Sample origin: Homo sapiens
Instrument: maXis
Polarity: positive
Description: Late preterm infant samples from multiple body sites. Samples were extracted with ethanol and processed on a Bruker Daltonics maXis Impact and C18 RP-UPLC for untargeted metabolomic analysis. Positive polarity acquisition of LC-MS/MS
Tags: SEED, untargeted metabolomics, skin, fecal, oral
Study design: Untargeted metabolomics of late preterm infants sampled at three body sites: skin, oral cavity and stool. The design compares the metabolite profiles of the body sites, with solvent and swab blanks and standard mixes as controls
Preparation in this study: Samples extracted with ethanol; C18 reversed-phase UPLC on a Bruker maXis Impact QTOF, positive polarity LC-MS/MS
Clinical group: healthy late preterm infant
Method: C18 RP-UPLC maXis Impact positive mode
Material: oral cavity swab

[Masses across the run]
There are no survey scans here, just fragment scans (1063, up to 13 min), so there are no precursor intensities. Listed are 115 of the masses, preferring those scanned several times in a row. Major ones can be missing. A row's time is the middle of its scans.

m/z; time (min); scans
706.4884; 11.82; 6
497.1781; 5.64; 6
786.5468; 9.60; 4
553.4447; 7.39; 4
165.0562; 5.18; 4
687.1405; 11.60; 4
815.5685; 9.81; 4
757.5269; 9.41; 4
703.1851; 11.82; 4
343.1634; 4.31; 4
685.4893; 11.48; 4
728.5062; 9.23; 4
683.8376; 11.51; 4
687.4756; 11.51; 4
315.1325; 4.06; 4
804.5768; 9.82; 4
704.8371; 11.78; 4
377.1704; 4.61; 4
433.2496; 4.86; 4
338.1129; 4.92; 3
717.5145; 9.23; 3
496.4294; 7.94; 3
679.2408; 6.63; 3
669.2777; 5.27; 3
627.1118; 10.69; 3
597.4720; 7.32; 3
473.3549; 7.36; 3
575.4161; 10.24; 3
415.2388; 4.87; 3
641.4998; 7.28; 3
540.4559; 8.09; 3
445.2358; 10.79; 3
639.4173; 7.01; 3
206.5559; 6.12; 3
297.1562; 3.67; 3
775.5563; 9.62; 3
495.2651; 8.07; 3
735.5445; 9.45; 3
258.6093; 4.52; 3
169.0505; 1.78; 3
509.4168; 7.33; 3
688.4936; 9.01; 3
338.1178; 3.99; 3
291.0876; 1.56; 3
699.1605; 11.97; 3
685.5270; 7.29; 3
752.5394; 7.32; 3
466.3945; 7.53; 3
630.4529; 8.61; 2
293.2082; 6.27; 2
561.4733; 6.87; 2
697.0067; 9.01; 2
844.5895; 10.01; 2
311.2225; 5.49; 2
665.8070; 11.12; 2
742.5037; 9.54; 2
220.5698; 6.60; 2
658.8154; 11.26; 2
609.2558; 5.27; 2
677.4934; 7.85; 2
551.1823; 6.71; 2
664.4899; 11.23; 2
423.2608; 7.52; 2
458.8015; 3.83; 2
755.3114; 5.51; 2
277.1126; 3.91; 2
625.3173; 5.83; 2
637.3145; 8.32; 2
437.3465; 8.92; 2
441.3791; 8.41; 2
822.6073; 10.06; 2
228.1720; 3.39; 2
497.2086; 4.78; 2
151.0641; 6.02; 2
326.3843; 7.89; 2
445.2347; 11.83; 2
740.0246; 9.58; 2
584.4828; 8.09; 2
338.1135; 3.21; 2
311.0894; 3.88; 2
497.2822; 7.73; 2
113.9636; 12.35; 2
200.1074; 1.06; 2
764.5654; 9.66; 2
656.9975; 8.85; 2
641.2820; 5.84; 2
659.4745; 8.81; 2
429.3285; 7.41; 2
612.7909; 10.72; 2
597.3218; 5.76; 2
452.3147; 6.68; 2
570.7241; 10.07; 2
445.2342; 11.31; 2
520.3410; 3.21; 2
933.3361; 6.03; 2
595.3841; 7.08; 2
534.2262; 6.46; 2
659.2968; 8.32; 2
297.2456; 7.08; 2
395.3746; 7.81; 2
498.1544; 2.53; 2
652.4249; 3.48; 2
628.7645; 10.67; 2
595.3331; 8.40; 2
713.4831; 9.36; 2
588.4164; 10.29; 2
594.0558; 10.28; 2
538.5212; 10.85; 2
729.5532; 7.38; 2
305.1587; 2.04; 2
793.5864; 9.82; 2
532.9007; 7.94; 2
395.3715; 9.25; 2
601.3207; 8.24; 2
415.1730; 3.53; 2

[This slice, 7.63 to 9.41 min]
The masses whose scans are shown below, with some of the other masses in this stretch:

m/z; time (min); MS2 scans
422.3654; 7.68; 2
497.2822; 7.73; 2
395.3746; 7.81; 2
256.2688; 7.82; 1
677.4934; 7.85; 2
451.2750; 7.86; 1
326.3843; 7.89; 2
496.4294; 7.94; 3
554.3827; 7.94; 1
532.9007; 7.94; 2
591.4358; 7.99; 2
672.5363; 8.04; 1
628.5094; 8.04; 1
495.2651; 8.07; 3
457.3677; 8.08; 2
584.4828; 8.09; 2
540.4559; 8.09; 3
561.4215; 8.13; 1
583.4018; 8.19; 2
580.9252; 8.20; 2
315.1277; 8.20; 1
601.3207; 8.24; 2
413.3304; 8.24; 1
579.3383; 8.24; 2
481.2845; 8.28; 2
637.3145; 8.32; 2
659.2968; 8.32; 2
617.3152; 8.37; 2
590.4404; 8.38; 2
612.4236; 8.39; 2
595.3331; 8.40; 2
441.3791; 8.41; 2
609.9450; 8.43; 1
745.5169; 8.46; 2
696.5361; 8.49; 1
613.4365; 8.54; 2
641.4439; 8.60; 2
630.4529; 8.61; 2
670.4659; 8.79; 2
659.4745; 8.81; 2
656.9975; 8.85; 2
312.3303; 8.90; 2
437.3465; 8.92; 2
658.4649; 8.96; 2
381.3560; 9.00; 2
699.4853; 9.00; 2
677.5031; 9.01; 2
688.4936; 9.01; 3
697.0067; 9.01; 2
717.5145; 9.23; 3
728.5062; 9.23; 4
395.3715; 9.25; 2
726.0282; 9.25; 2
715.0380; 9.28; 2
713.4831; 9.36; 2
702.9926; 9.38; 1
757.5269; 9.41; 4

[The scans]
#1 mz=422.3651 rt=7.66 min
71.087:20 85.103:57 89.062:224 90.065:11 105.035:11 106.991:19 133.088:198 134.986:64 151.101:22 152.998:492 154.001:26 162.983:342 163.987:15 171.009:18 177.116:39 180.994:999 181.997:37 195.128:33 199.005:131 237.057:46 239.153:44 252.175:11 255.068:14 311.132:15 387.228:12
Fragments with one fitting formula: 89.062 C4H9O2+, 85.103 C6H13+. Possible markers: 89.062 (polyethylene glycol unit). No formula scored well. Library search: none.

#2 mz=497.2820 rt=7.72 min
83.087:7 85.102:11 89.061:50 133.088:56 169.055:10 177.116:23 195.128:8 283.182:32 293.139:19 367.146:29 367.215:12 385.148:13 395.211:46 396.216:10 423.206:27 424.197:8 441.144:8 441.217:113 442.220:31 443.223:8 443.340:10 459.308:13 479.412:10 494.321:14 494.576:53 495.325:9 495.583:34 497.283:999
Losses from the precursor: C4H8 to 441.217. Fragments with one fitting formula: 89.061 C4H9O2+, 85.102 C6H13+, 83.087 C6H11+. Possible markers: 89.061 (polyethylene glycol unit). No formula scored well. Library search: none.

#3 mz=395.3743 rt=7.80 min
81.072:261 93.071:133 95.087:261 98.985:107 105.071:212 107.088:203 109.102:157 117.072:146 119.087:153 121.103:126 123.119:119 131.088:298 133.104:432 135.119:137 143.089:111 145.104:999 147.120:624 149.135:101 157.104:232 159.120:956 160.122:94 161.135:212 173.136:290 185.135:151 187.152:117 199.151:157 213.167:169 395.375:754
Fragments with one fitting formula: 135.119 C10H15+, 123.119 C9H15+, 121.103 C9H13+, 109.102 C8H13+, 95.087 C7H11+, 93.071 C7H9+, 81.072 C6H9+. No formula scored well. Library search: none.

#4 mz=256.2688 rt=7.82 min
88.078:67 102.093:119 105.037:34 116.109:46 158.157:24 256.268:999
No formula scored well. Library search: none.

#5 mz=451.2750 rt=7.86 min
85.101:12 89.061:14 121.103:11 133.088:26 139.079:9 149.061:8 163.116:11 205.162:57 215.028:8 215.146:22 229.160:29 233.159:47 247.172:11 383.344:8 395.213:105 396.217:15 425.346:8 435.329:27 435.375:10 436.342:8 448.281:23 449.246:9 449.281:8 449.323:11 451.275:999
Losses from the precursor: C4H8 to 395.213. Fragments with one fitting formula: 121.103 C9H13+, 89.061 C4H9O2+, 85.101 C6H13+. No formula scored well. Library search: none.

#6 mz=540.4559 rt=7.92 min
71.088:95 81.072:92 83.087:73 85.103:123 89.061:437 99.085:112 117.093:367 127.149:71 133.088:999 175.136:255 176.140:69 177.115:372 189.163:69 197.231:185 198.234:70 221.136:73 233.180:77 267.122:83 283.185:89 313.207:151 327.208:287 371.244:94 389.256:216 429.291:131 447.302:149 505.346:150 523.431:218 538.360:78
Best ion formula, uncertain: C32H62NO5+. A better scan would help confirm this.
Fragment ions:
m/z 81.072 C6H9+
m/z 83.087 C6H11+
m/z 85.103 C6H13+
m/z 127.149 C9H19+
m/z 189.163 C14H21+

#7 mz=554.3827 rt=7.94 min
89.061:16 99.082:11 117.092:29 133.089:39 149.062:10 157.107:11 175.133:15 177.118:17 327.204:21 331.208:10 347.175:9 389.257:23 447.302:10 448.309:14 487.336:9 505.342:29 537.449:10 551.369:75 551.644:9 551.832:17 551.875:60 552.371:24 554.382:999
Fragments with one fitting formula: 99.082 C6H11O+, 89.061 C4H9O2+. Possible markers: 89.061 (polyethylene glycol unit). No formula scored well. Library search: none.

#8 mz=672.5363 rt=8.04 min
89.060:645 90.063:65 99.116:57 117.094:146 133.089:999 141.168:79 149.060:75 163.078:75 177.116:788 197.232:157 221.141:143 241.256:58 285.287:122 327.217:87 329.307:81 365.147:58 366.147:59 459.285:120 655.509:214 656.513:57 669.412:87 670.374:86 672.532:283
Best ion formula, uncertain: C38H74NO8+. A better scan would help confirm this.
Fragment ions:
m/z 99.116 C7H15+
m/z 149.060 C9H9O2+
m/z 241.256 C16H33O+
m/z 327.217 C18H31O5+
m/z 329.307 C20H41O3+
m/z 655.509 C38H71O8+ (loss of NH3)

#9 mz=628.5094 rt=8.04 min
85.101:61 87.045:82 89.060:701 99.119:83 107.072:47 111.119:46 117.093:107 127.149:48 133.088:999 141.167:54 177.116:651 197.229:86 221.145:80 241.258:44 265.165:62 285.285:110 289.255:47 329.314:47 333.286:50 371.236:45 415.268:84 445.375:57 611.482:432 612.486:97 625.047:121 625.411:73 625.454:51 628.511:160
Losses from the precursor: NH3 to 611.482. Fragments with one fitting formula: 89.060 C4H9O2+, 87.045 C4H7O2+, 85.101 C6H13+. Possible markers: 89.060 (polyethylene glycol unit). No formula scored well. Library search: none.

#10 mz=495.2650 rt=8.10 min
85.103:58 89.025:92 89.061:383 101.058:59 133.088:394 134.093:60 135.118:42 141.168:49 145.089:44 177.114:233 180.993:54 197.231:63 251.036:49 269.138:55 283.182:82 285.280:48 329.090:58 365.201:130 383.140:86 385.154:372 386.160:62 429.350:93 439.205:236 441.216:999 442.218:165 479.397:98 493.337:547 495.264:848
Best ion formula, uncertain: C30H40O4P+. A better scan would help confirm this.
Ranked candidates for C30H39O4P [M+H]+:
25% tris(4-tert-butylphenyl) phosphate, CC(C)(C)c1ccc(OP(=O)(Oc2ccc(C(C)(C)C)cc2)Oc2ccc(C(C)(C)C)cc2)cc1
9% tris[4-(2-methylpropyl)phenyl] phosphate, CC(C)Cc1ccc(OP(=O)(Oc2ccc(CC(C)C)cc2)Oc2ccc(CC(C)C)cc2)cc1
4% Tris(tert-butylphenyl) phosphate, CC(C)(C)c1ccccc1OP(=O)(Oc1ccccc1C(C)(C)C)Oc1ccccc1C(C)(C)C
62% other
Fragment ions:
m/z 85.103 C6H13+
m/z 135.118 C10H15+
m/z 383.140 C22H24O4P+ (loss of C8H16)
m/z 385.154 C22H26O4P+ (loss of C8H14)
m/z 439.205 C26H32O4P+ (loss of C4H8)
m/z 441.216 C26H34O4P+ (loss of C4H6)
m/z 495.264 C30H40O4P+ precursor

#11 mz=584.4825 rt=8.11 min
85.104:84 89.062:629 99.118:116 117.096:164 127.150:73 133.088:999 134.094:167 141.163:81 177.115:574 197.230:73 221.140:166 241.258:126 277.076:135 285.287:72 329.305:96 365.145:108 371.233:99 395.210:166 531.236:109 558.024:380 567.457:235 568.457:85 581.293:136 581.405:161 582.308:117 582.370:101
Losses from the precursor: NH3 to 567.457. Fragments with one fitting formula: 141.163 C10H21+, 127.150 C9H19+, 99.118 C7H15+, 89.062 C4H9O2+. Possible markers: 89.062 (polyethylene glycol unit). No formula scored well. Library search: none.

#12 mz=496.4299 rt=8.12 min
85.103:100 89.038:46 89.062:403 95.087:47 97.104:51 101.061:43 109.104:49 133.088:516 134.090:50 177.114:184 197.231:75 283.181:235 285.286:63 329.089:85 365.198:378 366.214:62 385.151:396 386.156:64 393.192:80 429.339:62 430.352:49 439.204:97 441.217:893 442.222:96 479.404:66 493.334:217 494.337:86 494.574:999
Fragments with one fitting formula: 89.062 C4H9O2+, 85.103 C6H13+. Possible markers: 89.062 (polyethylene glycol unit). No formula scored well. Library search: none.

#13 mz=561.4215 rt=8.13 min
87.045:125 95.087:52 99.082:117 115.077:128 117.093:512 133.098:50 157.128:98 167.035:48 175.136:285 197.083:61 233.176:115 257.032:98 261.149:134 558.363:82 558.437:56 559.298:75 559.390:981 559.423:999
Fragments with one fitting formula: 95.087 C7H11+, 87.045 C4H7O2+. No formula scored well. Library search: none.

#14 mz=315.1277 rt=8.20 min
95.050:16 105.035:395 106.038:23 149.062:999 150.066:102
[M+H]+ of C18H18O5; probably Diethylene glycol dibenzoate, O=C(OCCOCCOC(=O)c1ccccc1)c1ccccc1 or a near isomer.
Ranked candidates for C18H18O5 [M+H]+:
45% Diethylene glycol dibenzoate, O=C(OCCOCCOC(=O)c1ccccc1)c1ccccc1
55% other
Fragment ions:
m/z 105.035 C7H5O+
m/z 149.062 C9H9O2+ (loss of C9H10O3)

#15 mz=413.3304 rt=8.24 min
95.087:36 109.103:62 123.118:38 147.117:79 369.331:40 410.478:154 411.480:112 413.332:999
Fragments with one fitting formula: 109.103 C8H13+, 95.087 C7H11+. No formula scored well. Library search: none.

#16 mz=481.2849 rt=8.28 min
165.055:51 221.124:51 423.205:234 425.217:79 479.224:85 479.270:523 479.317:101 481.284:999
Best ion formula, uncertain: C32H37N2O2+. A better scan would help confirm this.

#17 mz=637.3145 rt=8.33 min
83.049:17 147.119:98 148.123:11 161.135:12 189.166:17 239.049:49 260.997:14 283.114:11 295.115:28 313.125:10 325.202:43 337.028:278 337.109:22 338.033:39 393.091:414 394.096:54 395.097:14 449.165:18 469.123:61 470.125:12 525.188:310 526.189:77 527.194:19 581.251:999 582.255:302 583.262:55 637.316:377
Losses from the precursor: C4H8 to 581.251. Candidate ion formulas, none certain: C29H49O15+, score 0.08. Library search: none.

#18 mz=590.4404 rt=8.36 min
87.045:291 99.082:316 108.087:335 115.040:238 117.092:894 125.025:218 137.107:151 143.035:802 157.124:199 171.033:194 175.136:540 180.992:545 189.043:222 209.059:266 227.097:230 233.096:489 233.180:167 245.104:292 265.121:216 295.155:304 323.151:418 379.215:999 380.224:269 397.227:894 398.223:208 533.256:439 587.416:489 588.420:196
Fragments with one fitting formula: 87.045 C4H7O2+. Candidate ion formulas, none certain: C35H60NO6+, score 0.35. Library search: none.

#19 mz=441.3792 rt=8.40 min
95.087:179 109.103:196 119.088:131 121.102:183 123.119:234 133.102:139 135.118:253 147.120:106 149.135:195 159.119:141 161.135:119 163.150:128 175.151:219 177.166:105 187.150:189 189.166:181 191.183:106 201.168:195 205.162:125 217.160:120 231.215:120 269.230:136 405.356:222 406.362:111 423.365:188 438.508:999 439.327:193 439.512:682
Losses from the precursor: 2 H2O to 405.356. Fragments with one fitting formula: 163.150 C12H19+, 149.135 C11H17+, 135.118 C10H15+, 123.119 C9H15+, 109.103 C8H13+, 95.087 C7H11+. No formula scored well. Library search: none.

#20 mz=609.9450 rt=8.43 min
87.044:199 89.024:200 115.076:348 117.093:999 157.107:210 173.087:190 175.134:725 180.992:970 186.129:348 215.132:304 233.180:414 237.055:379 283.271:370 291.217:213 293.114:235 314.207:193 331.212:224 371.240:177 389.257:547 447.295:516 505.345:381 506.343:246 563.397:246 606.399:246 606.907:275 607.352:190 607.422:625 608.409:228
Fragments with one fitting formula: 117.093 C6H13O2+, 87.044 C4H7O2+. No formula scored well. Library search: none.

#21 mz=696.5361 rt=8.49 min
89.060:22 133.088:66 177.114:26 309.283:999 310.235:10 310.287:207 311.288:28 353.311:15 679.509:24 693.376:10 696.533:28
Tentatively CCCCCCCCC=CCCCCCCCC(=O)OCCOCCOCCOCCOCCOCCOCCOCCOCCO or a related isomer (C36H70O11, [M+NH4]+).
Fragment ions:
m/z 133.088 C6H13O3+
m/z 309.283 C20H37O2+
m/z 696.533 C36H74NO11+ precursor

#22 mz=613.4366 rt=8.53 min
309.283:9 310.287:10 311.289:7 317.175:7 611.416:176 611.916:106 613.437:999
Best ion formula, uncertain: C32H62NaO9+. This ion alone may not settle the call.

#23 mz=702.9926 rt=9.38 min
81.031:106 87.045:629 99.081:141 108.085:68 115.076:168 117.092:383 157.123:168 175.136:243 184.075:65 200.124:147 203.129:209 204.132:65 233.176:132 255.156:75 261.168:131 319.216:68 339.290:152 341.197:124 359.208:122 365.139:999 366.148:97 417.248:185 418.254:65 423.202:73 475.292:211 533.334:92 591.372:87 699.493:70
Fragments with one fitting formula: 87.045 C4H7O2+. No formula scored well. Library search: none.

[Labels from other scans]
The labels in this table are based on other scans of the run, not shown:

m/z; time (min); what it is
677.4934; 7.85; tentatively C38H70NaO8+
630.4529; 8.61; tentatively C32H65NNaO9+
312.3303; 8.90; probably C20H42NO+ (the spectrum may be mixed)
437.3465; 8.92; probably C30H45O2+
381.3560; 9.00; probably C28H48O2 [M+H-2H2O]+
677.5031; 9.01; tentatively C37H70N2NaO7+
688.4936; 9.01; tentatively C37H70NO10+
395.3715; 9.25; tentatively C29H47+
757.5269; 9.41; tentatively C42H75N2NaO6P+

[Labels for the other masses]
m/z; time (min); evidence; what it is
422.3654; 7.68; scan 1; not assigned
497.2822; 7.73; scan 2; not assigned
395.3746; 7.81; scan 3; not assigned
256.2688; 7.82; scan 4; not assigned
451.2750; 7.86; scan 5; not assigned
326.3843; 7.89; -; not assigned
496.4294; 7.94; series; probably an ethoxylated polymer, in a series with steps of C2H4O
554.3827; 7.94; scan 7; not assigned
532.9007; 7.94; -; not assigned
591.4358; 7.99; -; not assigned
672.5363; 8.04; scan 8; tentatively C38H74NO8+, in a PEG-type series, so probably a contaminant
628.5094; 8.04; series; probably an ethoxylated polymer, in a series with steps of C2H4O
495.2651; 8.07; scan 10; tentatively C30H40O4P+
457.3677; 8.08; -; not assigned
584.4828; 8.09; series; probably an ethoxylated polymer, in a series with steps of C2H4O
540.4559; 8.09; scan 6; tentatively C32H62NO5+, in a PEG-type series, so probably a contaminant
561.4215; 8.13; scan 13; not assigned
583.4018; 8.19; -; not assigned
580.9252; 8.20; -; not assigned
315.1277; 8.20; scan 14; likely Diethylene glycol dibenzoate or an isomer, C18H18O5 [M+H]+, usually a lab contaminant
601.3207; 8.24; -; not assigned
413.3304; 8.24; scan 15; not assigned
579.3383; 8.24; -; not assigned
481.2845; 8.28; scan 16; tentatively C32H37N2O2+
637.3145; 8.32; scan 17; not assigned
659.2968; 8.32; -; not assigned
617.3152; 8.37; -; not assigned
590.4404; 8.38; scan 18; not assigned
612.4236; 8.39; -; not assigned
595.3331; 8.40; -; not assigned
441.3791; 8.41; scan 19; not assigned
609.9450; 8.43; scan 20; not assigned
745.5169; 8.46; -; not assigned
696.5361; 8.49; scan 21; tentatively CCCCCCCCC=CCCCCCCCC(=O)OCCOCCOCCOCCOCCOCCOCCOCCOCCO or an isomer, C36H70O11 [M+NH4]+, usually a lab contaminant
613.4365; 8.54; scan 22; tentatively C32H62NaO9+
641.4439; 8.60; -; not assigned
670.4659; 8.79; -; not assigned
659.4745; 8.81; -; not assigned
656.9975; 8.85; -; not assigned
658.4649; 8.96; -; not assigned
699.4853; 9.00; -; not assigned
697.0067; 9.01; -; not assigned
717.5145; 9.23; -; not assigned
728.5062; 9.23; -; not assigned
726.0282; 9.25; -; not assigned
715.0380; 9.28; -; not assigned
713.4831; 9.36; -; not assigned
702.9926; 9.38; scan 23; not assigned